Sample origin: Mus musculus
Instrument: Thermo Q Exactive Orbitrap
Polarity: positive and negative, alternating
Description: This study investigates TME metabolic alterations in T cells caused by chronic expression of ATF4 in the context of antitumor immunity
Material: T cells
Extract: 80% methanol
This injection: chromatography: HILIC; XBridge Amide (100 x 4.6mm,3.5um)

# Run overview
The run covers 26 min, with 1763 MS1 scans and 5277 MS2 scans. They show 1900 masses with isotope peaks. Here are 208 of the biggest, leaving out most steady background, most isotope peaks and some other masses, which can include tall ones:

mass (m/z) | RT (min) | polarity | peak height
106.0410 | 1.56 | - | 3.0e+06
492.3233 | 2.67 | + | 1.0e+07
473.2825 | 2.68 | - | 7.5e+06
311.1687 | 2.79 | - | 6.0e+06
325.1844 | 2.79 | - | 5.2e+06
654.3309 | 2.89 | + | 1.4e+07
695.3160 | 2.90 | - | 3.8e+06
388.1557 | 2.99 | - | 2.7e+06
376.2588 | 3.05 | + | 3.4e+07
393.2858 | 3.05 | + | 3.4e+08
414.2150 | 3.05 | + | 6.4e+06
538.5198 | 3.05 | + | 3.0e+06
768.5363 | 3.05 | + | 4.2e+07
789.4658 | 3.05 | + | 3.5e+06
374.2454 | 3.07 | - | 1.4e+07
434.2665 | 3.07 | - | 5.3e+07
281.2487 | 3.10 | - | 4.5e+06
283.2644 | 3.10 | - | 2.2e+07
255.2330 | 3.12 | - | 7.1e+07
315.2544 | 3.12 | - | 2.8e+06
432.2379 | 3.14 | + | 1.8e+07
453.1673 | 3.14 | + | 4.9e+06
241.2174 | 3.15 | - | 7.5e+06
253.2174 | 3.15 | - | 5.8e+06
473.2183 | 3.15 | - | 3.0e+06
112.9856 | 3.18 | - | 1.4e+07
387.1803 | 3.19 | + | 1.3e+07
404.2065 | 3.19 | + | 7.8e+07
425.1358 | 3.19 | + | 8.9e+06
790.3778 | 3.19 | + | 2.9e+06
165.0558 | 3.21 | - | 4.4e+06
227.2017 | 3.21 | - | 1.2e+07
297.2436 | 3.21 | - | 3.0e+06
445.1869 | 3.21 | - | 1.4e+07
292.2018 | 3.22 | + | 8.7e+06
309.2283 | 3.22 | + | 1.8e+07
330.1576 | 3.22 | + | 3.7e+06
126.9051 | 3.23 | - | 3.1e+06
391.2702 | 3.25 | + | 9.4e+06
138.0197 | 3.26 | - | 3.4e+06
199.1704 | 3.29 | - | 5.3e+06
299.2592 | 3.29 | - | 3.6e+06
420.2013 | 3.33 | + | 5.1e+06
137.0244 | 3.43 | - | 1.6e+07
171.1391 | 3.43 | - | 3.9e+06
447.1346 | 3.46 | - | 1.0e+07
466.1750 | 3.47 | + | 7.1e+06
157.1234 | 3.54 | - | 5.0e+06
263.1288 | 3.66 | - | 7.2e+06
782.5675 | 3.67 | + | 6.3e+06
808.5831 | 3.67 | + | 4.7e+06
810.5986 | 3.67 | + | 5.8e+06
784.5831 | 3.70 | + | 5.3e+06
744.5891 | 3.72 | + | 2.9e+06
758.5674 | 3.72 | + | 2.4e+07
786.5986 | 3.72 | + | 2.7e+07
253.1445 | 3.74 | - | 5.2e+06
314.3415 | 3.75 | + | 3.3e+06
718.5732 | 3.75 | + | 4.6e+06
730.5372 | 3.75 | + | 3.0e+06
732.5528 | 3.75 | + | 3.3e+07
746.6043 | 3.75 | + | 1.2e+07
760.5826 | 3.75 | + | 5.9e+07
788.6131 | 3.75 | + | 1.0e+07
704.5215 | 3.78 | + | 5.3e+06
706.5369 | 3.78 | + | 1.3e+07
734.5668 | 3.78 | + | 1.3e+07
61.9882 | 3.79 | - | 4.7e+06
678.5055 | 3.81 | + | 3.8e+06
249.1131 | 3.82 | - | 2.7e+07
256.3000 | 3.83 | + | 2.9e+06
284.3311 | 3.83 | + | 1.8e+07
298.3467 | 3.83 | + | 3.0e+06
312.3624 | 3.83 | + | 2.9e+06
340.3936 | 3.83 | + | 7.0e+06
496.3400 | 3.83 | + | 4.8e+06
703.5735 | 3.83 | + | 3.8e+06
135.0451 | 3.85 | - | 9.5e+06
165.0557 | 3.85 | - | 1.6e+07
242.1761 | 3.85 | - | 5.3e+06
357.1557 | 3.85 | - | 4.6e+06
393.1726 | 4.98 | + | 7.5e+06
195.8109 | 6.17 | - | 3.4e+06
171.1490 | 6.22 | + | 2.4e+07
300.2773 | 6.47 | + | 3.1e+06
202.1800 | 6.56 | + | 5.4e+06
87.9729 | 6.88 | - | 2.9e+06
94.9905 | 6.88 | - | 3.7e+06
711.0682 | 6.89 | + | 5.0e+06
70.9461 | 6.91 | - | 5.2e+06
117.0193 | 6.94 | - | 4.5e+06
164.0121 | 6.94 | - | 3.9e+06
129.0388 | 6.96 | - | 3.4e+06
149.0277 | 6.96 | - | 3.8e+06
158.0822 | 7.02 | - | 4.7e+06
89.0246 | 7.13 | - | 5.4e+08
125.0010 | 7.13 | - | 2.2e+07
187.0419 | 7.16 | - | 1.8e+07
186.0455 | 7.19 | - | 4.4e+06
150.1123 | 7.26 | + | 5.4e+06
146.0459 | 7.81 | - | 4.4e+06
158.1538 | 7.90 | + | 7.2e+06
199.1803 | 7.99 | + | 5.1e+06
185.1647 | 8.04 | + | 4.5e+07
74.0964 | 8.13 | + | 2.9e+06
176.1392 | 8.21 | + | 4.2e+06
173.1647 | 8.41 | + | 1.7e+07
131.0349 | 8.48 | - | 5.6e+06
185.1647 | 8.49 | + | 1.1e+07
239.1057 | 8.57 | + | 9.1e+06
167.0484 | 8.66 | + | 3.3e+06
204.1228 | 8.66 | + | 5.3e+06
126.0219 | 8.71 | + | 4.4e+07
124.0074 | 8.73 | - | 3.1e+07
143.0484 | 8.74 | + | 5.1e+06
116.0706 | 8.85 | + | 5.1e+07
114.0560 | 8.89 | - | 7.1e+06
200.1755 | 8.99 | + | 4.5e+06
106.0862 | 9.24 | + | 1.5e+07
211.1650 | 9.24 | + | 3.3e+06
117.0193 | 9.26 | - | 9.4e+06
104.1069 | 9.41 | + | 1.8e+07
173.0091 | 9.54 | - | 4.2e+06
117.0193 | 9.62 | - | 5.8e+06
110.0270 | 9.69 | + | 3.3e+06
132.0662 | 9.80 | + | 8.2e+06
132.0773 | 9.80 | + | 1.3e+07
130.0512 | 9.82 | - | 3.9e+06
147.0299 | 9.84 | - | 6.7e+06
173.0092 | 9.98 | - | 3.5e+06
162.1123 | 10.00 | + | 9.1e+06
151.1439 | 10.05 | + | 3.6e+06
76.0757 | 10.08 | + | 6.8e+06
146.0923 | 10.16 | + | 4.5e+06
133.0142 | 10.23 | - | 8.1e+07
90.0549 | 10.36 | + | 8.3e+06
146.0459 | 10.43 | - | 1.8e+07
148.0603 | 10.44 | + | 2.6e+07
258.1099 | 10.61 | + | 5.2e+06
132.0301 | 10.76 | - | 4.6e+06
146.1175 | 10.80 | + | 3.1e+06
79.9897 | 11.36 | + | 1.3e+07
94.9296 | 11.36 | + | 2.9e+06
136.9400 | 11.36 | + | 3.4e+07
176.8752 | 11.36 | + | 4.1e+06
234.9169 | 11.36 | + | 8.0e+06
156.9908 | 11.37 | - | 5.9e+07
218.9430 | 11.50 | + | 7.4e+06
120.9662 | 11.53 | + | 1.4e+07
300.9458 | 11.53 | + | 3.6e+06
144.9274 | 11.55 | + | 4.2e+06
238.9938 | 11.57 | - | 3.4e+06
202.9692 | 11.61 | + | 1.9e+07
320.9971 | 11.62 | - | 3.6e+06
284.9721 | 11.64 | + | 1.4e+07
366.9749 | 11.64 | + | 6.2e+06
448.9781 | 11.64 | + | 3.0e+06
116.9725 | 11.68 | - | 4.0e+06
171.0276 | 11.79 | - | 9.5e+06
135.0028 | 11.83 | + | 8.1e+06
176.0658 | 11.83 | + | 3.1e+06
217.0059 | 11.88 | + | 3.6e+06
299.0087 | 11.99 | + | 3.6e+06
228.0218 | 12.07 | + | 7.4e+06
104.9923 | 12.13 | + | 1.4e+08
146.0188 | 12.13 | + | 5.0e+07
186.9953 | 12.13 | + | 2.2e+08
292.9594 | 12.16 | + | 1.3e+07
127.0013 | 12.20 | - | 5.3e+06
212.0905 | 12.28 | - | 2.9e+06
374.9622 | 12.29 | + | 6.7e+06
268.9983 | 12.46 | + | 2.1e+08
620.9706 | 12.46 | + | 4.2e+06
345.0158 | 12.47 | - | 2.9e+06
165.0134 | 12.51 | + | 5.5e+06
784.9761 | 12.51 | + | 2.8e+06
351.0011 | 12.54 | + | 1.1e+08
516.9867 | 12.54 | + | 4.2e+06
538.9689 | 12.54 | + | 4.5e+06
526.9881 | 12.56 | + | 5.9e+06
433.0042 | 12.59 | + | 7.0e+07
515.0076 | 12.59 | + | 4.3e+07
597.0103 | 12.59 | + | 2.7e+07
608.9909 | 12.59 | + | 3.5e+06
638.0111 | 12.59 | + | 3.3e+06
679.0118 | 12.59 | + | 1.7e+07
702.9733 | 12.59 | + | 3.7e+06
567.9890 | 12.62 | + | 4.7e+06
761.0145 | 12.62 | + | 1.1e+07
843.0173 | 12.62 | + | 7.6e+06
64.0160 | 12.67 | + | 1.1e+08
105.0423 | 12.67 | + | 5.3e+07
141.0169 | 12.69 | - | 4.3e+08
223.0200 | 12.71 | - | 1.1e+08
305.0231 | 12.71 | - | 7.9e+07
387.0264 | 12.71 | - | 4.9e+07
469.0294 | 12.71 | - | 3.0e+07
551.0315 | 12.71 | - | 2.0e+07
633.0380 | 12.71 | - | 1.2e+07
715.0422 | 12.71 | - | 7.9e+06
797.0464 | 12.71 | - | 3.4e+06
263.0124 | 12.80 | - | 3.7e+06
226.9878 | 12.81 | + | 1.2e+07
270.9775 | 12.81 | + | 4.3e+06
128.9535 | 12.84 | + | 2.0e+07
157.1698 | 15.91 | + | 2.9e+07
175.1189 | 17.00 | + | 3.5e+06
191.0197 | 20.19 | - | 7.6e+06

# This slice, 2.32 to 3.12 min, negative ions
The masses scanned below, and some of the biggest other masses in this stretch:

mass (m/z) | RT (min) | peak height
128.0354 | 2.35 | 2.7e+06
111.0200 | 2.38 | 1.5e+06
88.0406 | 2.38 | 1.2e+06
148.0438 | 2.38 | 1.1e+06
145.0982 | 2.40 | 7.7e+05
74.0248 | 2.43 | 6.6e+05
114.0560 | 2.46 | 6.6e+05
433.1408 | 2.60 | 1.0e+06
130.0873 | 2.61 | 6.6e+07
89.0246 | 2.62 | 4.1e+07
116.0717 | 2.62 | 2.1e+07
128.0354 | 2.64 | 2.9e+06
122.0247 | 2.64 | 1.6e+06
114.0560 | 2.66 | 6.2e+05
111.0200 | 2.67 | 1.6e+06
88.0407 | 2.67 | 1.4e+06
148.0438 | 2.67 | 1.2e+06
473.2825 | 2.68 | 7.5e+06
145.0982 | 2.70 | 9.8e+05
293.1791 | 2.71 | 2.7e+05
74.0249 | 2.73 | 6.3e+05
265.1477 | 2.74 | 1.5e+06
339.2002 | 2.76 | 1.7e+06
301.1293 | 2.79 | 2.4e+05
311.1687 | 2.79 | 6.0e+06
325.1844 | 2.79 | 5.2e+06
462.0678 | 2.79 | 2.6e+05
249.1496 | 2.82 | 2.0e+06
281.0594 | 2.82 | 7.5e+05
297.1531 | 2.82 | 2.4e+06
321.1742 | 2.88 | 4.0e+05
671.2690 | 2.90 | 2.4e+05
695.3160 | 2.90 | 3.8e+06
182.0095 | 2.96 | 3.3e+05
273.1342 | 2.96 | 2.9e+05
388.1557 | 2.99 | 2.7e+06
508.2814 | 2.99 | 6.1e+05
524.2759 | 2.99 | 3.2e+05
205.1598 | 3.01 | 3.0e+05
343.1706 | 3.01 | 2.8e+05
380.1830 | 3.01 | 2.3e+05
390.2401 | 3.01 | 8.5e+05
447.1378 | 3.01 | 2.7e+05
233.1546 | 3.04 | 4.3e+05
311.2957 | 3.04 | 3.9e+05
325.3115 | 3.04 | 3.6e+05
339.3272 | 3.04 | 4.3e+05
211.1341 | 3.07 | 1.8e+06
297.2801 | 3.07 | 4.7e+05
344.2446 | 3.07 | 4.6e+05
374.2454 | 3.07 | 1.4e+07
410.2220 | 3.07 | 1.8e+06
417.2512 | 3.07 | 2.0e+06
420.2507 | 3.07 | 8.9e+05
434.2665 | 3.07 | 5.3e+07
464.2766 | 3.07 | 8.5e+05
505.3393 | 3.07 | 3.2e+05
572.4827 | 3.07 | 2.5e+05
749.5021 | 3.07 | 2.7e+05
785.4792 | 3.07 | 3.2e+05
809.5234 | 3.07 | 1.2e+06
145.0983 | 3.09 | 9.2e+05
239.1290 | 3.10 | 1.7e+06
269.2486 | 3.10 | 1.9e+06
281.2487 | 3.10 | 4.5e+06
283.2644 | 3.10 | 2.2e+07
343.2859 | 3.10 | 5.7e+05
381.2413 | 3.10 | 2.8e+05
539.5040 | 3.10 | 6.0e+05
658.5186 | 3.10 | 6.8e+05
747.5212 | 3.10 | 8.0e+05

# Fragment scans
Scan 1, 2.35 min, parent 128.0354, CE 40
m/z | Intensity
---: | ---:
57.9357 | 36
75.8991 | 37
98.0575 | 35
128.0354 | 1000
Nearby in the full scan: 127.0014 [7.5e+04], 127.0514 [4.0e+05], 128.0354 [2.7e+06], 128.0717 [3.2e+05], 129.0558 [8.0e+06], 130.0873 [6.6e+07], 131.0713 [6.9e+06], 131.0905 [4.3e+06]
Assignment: Tentative composition C5H6NO3-.

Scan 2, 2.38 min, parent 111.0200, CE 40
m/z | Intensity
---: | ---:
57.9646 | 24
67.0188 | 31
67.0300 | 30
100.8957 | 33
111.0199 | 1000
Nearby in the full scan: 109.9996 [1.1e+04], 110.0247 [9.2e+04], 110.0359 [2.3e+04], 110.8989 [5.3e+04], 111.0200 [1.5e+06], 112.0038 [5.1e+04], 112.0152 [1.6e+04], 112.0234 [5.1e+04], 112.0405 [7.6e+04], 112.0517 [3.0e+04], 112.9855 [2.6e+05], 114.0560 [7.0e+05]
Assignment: Losses from the precursor: CO2 to 67.0300. Composition C4H3N2O2-; not identified further.

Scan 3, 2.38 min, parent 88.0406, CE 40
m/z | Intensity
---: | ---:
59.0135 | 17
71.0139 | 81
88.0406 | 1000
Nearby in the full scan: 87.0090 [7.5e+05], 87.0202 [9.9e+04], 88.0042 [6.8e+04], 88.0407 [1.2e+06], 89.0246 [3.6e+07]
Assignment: Losses from the precursor: NH3 to 71.0139. Fragment formulas: 71.0139 C3H3O2-, 59.0135 C2H3O2-. Tentatively Alanine, CC(N)C(=O)O or a related isomer (C3H7NO2, [M-H]-).
Chance of each structure for C3H7NO2 [M-H]-: Alanine, CC(N)C(=O)O 0.41; beta-Alanine, NCCC(=O)O 0.06; not listed 0.53

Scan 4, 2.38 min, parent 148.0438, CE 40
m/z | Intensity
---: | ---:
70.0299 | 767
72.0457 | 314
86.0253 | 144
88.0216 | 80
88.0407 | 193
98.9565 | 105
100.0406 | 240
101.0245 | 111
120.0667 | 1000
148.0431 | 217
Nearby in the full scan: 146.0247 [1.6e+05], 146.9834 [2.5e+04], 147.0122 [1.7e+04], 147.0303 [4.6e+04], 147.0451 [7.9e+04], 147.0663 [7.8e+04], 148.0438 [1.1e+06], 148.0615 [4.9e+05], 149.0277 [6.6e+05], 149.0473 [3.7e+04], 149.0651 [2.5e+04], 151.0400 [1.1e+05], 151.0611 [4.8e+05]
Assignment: Losses from the precursor: CH4S to 100.0406. Fragment formulas: 100.0406 C4H6NO2-, 72.0457 C3H6NO-, 70.0299 C3H4NO-. Composition C5H10NO2S-; not identified further.

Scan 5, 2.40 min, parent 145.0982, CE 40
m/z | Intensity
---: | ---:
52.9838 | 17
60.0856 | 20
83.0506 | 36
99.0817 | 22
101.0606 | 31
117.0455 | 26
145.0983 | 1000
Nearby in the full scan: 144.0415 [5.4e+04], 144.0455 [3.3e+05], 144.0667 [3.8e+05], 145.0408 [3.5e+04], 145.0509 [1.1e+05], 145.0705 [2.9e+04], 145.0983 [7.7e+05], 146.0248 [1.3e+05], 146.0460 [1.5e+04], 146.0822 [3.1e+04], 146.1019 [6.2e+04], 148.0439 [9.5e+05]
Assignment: Assigned ions: 101.0606 C5H9O2-, 83.0506 C5H7O-. Composition C6H13N2O2-; not identified further.

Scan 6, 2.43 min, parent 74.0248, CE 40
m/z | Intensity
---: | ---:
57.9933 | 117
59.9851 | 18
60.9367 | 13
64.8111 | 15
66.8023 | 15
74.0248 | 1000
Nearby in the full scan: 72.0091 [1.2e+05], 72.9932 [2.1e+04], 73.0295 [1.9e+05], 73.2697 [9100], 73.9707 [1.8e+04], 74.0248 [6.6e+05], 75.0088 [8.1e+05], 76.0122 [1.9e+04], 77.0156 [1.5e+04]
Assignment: Ion C2H4NO2-, likely [M-H]- of C2H5NO2; structure open. Class: Carboxylic acids and derivatives.
Chance of each structure for C2H5NO2 [M-H]-: Acetohydroxamic acid, CC(=O)NO 0.46; Glycine, NCC(=O)O 0.04; not listed 0.50

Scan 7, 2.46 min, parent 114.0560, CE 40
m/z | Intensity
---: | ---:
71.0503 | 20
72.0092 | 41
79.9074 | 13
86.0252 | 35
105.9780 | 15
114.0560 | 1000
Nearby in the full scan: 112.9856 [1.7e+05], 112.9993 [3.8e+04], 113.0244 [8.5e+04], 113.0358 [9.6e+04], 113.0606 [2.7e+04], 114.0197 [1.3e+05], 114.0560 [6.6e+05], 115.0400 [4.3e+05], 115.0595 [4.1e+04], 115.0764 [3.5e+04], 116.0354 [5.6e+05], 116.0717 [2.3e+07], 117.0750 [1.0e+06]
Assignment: Losses from the precursor: C2H4 to 86.0252, C3H6 to 72.0092, HNCO to 71.0503. Assigned product ions: 86.0252 C3H4NO2-, 72.0092 C2H2NO2-, 71.0503 C4H7O-. Ion C5H8NO2-, likely [M-H]- of C5H9NO2; structure open.

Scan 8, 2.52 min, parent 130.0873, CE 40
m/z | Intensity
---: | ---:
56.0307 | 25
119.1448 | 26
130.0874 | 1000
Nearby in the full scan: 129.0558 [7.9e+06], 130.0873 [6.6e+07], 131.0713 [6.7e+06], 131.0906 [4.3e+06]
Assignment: Composition C6H12NO2-; not identified further. This scan alone may not settle the call.

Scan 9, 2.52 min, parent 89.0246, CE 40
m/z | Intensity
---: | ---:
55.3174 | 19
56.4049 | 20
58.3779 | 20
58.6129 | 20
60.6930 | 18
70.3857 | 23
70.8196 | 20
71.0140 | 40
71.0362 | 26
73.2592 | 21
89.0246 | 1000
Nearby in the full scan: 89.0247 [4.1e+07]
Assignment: Losses from the precursor: H2O to 71.0140. Composition C3H5O3-; not identified further. This scan alone may not settle the call.

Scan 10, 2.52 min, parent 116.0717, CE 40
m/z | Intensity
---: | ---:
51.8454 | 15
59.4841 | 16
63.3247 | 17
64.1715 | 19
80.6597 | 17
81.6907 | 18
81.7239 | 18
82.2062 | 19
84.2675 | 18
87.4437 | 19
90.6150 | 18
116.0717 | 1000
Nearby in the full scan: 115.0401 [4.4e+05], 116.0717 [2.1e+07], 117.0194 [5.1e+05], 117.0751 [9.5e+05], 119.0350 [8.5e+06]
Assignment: Composition C5H10NO2-; not identified further. This scan alone may not settle the call.

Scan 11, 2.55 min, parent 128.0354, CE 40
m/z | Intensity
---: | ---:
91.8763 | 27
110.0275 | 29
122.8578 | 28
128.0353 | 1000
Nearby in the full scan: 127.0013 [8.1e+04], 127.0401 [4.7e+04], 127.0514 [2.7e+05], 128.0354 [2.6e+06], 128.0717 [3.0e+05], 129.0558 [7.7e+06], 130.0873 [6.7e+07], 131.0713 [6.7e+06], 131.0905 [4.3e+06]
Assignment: Tentative composition C5H6NO3-. This scan alone may not settle the call.

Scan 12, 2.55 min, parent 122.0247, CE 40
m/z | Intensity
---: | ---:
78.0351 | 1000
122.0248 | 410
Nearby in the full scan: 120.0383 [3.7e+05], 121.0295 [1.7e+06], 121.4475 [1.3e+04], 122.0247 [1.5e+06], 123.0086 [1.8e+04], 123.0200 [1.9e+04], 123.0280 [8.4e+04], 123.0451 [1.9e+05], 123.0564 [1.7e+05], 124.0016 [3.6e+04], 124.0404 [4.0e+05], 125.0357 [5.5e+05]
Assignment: Losses from the precursor: CO2 to 78.0351. Ion C6H4NO2-, likely [M-H]- of C6H5NO2; structure open. This scan alone may not settle the call.
Chance of each structure for C6H5NO2 [M-H]-: nicotinic acid, O=C(O)c1cccnc1 0.32; Isonicotinic acid, O=C(O)c1ccncc1 0.09; not listed 0.59

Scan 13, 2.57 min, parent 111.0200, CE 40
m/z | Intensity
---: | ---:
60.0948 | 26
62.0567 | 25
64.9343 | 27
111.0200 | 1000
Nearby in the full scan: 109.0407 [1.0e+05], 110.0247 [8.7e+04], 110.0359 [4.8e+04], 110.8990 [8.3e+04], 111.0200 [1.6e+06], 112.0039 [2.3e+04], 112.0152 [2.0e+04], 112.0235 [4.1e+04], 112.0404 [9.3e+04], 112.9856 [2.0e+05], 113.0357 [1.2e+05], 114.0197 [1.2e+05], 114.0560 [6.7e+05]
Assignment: Composition C4H3N2O2-; not identified further. This scan alone may not settle the call.

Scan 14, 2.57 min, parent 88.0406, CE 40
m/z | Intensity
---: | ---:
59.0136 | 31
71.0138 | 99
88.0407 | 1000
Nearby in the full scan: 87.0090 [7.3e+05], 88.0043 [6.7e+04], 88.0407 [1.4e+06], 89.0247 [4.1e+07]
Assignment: Losses from the precursor: NH3 to 71.0138. Fragment formulas: 71.0138 C3H3O2-, 59.0136 C2H3O2-. Tentatively Alanine, CC(N)C(=O)O or a related isomer (C3H7NO2, [M-H]-).
Chance of each structure for C3H7NO2 [M-H]-: Alanine, CC(N)C(=O)O 0.41; beta-Alanine, NCCC(=O)O 0.06; not listed 0.53

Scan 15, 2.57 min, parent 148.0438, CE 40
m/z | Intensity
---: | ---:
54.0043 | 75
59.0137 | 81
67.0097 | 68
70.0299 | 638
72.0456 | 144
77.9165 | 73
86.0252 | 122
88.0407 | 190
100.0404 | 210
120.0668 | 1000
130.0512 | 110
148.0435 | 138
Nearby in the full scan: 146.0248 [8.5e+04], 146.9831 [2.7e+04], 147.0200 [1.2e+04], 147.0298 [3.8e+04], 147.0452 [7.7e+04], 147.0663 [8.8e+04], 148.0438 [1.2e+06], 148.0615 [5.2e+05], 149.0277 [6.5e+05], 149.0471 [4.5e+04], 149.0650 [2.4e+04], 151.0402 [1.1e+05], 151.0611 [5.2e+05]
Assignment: Losses from the precursor: CH4S to 100.0404. Fragments: 100.0404 C4H6NO2-, 70.0299 C3H4NO-. Composition C5H10NO2S-; not identified further.

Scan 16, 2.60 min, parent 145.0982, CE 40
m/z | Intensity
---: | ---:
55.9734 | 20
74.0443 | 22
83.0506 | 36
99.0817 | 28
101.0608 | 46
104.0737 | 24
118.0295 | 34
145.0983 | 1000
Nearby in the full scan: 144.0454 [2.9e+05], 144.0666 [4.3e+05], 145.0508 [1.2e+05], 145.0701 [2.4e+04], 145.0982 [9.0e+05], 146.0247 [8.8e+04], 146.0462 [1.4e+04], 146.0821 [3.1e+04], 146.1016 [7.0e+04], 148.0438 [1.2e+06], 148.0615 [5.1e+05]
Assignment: Fragment formulas: 101.0608 C5H9O2-, 83.0506 C5H7O-. Ion C6H13N2O2-, likely [M-H]- of C6H14N2O2; structure open.

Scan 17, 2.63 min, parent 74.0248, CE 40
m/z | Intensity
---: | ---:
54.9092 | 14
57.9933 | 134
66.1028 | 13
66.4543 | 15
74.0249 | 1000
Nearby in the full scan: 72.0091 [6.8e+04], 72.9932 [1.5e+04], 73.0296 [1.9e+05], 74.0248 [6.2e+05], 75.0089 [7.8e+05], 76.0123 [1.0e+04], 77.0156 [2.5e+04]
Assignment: [M-H]- of C2H5NO2, probably Acetohydroxamic acid, CC(=O)NO. This scan alone may not settle the call.
Chance of each structure for C2H5NO2 [M-H]-: Acetohydroxamic acid, CC(=O)NO 0.75; not listed 0.25

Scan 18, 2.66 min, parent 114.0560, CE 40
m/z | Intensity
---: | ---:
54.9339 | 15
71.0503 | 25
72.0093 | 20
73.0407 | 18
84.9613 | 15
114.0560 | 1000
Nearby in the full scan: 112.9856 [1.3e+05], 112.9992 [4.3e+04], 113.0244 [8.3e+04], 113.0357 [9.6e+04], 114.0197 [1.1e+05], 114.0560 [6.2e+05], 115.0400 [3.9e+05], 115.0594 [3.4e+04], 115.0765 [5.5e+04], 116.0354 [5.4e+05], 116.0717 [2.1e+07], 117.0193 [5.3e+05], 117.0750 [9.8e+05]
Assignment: Losses from the precursor: C3H6 to 72.0093, HNCO to 71.0503. Composition C5H8NO2-; not identified further.

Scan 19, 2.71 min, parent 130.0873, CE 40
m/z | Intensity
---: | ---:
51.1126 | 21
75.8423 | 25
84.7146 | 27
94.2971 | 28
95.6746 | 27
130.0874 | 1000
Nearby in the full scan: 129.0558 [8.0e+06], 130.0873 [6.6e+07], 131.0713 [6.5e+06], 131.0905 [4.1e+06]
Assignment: Tentative composition C6H12NO2-. This scan alone may not settle the call.

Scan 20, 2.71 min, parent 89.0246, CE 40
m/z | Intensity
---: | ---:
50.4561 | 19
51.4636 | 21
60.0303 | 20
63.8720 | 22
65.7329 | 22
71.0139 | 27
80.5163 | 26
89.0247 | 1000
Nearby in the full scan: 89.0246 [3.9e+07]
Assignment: Losses from the precursor: H2O to 71.0139. Composition C3H5O3-; not identified further. This scan alone may not settle the call.

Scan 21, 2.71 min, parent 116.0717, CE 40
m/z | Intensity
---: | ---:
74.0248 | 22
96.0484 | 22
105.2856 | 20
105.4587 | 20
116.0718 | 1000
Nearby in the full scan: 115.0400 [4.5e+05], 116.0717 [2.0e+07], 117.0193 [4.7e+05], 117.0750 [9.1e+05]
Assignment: Losses from the precursor: C3H6 to 74.0248. Composition C5H10NO2-; not identified further. This scan alone may not settle the call.

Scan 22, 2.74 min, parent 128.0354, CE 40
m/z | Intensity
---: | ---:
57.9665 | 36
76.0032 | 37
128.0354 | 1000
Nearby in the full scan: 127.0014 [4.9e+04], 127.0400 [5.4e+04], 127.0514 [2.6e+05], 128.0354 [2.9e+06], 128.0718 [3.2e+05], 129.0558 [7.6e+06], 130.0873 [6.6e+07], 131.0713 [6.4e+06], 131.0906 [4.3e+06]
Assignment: Tentative composition C5H6NO3-. This scan alone may not settle the call.

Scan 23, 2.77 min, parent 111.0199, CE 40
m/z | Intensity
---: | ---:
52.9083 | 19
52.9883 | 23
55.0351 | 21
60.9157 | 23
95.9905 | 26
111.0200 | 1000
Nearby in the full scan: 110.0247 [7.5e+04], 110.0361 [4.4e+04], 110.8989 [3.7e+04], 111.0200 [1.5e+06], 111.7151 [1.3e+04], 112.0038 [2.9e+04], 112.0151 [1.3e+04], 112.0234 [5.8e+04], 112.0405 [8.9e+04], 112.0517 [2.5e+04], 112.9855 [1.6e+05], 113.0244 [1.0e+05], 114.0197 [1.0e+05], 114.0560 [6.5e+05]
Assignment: Tentative composition C4H3N2O2-.

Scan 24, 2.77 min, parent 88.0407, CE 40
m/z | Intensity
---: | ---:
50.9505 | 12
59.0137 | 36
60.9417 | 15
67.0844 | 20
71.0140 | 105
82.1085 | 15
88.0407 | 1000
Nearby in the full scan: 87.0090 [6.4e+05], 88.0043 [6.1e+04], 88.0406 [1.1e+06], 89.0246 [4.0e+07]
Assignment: Losses from the precursor: NH3 to 71.0140. Fragments: 71.0140 C3H3O2-, 59.0137 C2H3O2-. Tentatively beta-Alanine, NCCC(=O)O (C3H7NO2, [M-H]-).
Chance of each structure for C3H7NO2 [M-H]-: beta-Alanine, NCCC(=O)O 0.61; not listed 0.39

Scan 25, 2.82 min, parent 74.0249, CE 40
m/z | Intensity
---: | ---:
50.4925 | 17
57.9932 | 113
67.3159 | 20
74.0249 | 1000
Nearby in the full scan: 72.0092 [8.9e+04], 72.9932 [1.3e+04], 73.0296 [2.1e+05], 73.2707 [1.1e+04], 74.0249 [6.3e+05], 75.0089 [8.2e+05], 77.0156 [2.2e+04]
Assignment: Composition C2H4NO2-; not identified further. This scan alone may not settle the call.
Chance of each structure for C2H5NO2 [M-H]-: Acetohydroxamic acid, CC(=O)NO 0.19; not listed 0.81

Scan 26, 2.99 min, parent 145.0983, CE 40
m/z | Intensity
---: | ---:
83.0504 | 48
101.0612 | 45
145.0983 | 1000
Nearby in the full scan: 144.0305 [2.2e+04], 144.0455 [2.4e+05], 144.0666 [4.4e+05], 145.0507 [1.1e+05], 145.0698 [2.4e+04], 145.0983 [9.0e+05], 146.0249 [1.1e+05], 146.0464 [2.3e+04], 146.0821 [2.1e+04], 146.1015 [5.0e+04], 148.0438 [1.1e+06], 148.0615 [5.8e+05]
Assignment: Peaks explained: 101.0612 C5H9O2-, 83.0504 C5H7O-. Ion C6H13N2O2-, likely [M-H]- of C6H14N2O2; structure open.

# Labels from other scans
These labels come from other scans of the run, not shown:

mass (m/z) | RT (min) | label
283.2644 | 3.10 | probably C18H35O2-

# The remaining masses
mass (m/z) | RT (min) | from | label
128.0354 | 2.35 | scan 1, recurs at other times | tentatively C5H6NO3- (perhaps background, or a peak's tail)
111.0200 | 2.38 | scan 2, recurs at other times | probably C4H3N2O2- (perhaps background, or a peak's tail)
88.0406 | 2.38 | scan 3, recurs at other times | tentatively Alanine or an isomer, C3H7NO2 [M-H]- (perhaps background, or a peak's tail)
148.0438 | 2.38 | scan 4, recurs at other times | C5H10NO2S- (perhaps background, or a peak's tail)
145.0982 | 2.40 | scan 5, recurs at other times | probably C6H13N2O2- (perhaps background, or a peak's tail)
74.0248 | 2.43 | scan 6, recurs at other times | probably C2H5NO2 [M-H]- (perhaps background, or a peak's tail)
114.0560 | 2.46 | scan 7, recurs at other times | probably C5H9NO2 [M-H]- (perhaps background, or a peak's tail)
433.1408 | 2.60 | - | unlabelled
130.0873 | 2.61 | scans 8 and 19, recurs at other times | probably C6H12NO2- (perhaps background, or a peak's tail)
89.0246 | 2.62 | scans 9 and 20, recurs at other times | probably C3H5O3- (perhaps background, or a peak's tail)
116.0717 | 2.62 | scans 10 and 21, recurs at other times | probably C5H10NO2- (perhaps background, or a peak's tail)
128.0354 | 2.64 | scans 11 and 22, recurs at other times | tentatively C5H6NO3- (perhaps background, or a peak's tail)
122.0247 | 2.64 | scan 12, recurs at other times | probably C6H5NO2 [M-H]- (perhaps background, or a peak's tail)
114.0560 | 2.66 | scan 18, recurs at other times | probably C5H8NO2- (perhaps background, or a peak's tail)
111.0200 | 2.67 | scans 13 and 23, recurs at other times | probably C4H3N2O2- (perhaps background, or a peak's tail)
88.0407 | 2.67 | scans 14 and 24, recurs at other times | tentatively Alanine or an isomer, C3H7NO2 [M-H]- (perhaps background, or a peak's tail)
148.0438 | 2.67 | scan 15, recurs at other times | C5H10NO2S- (perhaps background, or a peak's tail)
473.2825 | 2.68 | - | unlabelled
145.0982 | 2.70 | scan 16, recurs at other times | probably C6H14N2O2 [M-H]- (perhaps background, or a peak's tail)
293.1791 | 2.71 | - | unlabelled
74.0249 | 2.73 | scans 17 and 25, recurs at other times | likely Acetohydroxamic acid, C2H5NO2 [M-H]- (perhaps background, or a peak's tail)
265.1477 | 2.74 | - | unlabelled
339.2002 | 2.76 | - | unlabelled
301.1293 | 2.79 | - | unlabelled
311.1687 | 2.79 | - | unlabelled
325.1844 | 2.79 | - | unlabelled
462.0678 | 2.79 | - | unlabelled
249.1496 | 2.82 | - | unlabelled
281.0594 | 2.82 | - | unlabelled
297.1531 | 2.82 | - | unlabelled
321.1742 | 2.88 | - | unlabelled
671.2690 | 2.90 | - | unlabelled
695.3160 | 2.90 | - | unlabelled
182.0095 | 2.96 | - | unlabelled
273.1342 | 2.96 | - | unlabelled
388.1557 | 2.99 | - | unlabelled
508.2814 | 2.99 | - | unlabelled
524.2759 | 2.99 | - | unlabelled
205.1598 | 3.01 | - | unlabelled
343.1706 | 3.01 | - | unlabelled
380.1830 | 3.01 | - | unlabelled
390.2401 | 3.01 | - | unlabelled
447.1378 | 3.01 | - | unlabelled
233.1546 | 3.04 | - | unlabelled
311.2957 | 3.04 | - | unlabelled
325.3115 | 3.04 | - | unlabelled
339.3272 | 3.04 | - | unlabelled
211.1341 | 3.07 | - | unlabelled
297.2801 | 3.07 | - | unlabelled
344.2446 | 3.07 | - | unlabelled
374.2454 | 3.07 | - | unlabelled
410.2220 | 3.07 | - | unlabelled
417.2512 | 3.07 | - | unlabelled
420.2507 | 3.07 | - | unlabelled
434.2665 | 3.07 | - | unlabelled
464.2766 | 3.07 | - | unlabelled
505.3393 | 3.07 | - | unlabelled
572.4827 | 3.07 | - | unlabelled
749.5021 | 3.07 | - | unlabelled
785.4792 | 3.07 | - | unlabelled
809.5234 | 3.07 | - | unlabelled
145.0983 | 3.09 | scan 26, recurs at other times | probably C6H14N2O2 [M-H]- (perhaps background, or a peak's tail)
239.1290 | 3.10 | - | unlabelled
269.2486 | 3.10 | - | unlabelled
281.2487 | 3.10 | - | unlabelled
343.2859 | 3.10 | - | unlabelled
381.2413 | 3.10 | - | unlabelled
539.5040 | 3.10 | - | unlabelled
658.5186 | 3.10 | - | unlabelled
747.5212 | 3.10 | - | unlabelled